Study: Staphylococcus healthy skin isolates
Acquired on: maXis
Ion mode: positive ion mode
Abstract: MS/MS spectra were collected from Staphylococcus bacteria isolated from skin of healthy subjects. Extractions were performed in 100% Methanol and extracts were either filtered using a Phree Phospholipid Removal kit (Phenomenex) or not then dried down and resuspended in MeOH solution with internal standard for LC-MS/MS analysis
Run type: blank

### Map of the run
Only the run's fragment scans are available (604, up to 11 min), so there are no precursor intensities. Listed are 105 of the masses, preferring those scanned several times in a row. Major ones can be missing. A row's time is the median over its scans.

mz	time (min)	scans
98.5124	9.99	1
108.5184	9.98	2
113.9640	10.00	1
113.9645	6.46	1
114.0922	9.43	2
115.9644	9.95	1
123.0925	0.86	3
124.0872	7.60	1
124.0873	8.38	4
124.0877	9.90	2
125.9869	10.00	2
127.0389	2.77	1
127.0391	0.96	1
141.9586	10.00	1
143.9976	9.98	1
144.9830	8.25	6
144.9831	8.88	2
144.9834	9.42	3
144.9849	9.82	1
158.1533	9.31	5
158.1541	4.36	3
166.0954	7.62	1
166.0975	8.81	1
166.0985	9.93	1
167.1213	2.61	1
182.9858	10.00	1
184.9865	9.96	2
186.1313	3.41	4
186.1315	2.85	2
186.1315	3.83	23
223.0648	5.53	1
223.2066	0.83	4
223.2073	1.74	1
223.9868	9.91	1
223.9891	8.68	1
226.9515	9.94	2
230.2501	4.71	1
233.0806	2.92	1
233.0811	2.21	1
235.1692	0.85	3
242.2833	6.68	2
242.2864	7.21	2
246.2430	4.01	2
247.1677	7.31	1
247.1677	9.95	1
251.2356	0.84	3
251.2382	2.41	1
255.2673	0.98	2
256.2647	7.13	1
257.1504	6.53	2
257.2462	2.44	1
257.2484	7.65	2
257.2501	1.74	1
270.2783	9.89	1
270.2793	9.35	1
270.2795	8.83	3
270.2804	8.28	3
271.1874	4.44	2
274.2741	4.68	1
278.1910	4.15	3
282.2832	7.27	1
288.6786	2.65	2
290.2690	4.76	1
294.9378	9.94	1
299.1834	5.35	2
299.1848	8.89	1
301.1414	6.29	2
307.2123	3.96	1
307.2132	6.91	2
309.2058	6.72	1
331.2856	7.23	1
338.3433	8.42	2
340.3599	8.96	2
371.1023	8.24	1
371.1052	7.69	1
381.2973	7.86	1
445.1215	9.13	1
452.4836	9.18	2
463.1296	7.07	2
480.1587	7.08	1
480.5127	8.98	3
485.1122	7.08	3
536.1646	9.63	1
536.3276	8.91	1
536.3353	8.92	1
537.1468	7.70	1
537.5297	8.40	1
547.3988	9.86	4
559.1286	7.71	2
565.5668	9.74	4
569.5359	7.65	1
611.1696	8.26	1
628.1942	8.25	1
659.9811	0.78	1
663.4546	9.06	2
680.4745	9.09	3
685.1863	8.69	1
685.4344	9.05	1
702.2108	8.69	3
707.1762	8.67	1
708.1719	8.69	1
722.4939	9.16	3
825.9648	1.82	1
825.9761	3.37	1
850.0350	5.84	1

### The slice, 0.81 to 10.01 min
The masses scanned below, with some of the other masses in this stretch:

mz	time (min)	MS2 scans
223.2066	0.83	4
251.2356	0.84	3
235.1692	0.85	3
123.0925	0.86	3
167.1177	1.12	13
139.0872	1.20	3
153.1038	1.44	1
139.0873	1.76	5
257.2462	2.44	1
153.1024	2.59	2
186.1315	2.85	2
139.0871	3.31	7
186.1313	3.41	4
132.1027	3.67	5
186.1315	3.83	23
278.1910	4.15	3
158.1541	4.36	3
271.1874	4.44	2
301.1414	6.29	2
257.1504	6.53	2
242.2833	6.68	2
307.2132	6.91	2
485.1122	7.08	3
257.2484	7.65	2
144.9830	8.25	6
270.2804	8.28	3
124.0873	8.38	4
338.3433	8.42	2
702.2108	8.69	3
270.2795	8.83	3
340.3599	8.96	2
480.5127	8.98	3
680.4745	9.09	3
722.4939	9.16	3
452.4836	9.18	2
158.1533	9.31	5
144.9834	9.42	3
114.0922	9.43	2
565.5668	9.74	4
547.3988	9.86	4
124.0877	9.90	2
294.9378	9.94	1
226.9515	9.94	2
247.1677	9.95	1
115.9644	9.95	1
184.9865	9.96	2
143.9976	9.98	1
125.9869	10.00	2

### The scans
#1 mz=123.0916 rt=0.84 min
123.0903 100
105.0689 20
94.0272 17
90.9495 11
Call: Ion formula probably C7H11N2+.

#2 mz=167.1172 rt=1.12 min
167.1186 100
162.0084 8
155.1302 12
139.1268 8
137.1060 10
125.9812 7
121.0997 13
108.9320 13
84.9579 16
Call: Ion formula probably C9H15N2O+. This scan alone may not settle the call.

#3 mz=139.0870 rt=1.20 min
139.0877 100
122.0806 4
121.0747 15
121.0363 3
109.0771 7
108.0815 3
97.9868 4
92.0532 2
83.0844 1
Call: C7H11N2O+; most likely C7H10N2O as [M+H]+. No structure assigned.
Peak formulas, by exact mass: 139.0877 precursor; 121.0747 C7H9N2+ loss of H2O; 109.0771 C6H9N2+ loss of CH2O; 83.0844 C6H11+ loss of CN2O

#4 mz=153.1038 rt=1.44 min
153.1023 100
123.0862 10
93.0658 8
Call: Ion formula probably C8H13N2O+. This scan alone may not settle the call.

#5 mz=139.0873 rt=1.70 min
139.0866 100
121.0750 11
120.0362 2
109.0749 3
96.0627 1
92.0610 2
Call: C7H11N2O+; most likely C7H10N2O as [M+H]+. No structure assigned.
Peak formulas, by exact mass: 139.0866 precursor; 121.0750 C7H9N2+ loss of H2O; 109.0749 C6H9N2+ loss of CH2O
Candidates for C7H10N2O [M+H]+, with the chance of each: CCc1cncc(CO)n1 (in silico) 0.09; 1-hydroxy-3,4-dimethylpyridin-2-imine, Cc1ccn(O)c(=N)c1C 0.03; 3-(2-methyl-1H-imidazol-5-yl)prop-2-en-1-ol, Cc1ncc(C=CCO)[nH]1 0.03; not listed 0.85

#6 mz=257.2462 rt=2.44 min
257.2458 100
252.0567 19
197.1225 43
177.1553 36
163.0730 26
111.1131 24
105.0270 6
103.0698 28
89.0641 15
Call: Ion formula probably C16H33O2+. This scan alone may not settle the call. Much of the strong signal is not assigned to this ion.

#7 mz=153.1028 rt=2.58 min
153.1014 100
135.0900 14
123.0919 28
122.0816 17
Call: C8H13N2O+; most likely C8H12N2O as [M+H]+. No structure assigned. This scan alone may not settle the call.
Peak formulas, by exact mass: 153.1014 precursor; 135.0900 C8H11N2+ loss of H2O; 123.0919 C7H11N2+ loss of CH2O

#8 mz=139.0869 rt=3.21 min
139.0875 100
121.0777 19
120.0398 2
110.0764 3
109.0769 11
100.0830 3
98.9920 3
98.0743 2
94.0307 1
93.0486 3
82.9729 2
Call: C7H11N2O+; most likely C7H10N2O as [M+H]+. No structure assigned. This scan alone may not settle the call.
Peak formulas, by exact mass: 139.0875 precursor; 121.0777 C7H9N2+ loss of H2O; 109.0769 C6H9N2+ loss of CH2O
Candidates for C7H10N2O [M+H]+, with the chance of each: 2-(3-methylpyrazin-2-yl)ethanol, Cc1nccnc1CCO 0.27; 2-(6-methylpyrazin-2-yl)ethanol, Cc1cncc(CCO)n1 0.19; 2-(5-methylpyrazin-2-yl)ethanol, Cc1cnc(CCO)cn1 0.04; 3-(2-methyl-1H-imidazol-5-yl)prop-2-en-1-ol, Cc1ncc(C=CCO)[nH]1 0.03; not listed 0.47

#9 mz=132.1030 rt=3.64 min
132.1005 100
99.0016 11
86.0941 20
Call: The ion is C6H14NO2+. This scan alone may not settle the call.

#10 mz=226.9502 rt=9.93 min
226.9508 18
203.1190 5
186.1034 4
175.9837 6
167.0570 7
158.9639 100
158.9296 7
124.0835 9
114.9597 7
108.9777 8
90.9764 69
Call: Likely salt cluster ion. This scan alone may not settle the call.

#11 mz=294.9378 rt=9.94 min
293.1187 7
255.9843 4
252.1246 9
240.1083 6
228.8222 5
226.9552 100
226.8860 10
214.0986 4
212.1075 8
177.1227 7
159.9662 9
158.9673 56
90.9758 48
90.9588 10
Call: Likely salt cluster ion.

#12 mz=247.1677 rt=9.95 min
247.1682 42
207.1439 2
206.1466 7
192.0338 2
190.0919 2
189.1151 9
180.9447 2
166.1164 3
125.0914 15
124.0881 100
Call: Ion formula probably C12H19N6+. This scan alone may not settle the call.
Peak formulas, by exact mass: 247.1682 precursor; 189.1151 C10H13N4+ loss of C2H6N2; 124.0881 C6H10N3+

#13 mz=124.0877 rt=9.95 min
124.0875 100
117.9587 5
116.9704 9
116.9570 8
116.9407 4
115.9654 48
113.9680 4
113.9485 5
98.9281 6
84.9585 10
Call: Ion formula probably C6H10N3+. This scan alone may not settle the call.

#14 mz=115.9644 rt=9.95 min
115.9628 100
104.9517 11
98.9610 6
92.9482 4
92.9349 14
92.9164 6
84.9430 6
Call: Likely inorganic or metal-containing ion. This scan alone may not settle the call.

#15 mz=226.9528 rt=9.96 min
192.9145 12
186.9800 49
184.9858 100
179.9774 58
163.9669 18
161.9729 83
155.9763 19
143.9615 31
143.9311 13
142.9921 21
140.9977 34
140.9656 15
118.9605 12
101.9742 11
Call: Likely salt cluster ion. This scan alone may not settle the call.

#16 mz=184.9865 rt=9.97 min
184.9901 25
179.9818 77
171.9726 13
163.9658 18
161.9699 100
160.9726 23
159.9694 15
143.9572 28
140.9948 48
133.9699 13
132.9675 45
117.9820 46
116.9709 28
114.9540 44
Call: Likely inorganic or metal-containing ion.

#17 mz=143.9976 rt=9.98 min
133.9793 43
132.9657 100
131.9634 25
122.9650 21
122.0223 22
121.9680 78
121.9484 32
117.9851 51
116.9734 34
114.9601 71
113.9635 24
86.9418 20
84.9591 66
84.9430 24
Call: Likely inorganic or metal-containing ion. This scan alone may not settle the call.

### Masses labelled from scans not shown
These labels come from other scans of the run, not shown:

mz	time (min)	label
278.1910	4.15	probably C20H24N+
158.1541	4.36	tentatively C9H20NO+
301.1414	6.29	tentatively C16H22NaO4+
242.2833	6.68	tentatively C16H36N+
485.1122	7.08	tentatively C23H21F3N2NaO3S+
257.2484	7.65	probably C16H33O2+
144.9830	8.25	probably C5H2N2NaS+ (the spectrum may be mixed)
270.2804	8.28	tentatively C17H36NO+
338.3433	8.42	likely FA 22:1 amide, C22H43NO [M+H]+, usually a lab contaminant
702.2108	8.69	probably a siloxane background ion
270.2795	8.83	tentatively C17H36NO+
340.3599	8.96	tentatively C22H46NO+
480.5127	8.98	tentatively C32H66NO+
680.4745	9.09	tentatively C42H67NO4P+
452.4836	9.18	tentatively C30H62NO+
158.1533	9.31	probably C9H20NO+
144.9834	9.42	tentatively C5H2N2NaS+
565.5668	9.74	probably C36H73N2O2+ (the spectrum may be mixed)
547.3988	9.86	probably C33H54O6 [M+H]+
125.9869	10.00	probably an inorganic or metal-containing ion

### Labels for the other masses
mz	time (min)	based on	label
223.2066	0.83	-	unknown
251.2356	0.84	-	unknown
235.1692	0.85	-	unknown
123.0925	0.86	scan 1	tentatively C7H11N2+
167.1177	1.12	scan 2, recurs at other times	tentatively C9H15N2O+ (perhaps background, or a peak's tail)
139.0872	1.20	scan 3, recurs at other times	probably C7H10N2O [M+H]+ (perhaps background, or a peak's tail)
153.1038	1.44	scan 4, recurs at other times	tentatively C8H13N2O+ (perhaps background, or a peak's tail)
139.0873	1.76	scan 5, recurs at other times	probably C7H10N2O [M+H]+ (perhaps background, or a peak's tail)
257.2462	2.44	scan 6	tentatively C16H33O2+ (the spectrum may be mixed)
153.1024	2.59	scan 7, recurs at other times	probably C8H12N2O [M+H]+ (perhaps background, or a peak's tail)
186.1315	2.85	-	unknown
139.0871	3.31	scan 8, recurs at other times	probably C7H10N2O [M+H]+ (perhaps background, or a peak's tail)
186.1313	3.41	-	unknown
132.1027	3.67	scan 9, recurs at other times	probably C6H14NO2+ (perhaps background, or a peak's tail)
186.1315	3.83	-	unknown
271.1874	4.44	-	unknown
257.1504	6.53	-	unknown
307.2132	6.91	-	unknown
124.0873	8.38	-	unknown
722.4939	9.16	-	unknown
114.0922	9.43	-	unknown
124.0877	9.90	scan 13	tentatively C6H10N3+
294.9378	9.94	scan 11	probably a salt cluster ion
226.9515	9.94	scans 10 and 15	probably a salt cluster ion
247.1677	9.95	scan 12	tentatively C12H19N6+
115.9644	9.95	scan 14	probably an inorganic or metal-containing ion
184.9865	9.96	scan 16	probably an inorganic or metal-containing ion
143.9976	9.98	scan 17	probably an inorganic or metal-containing ion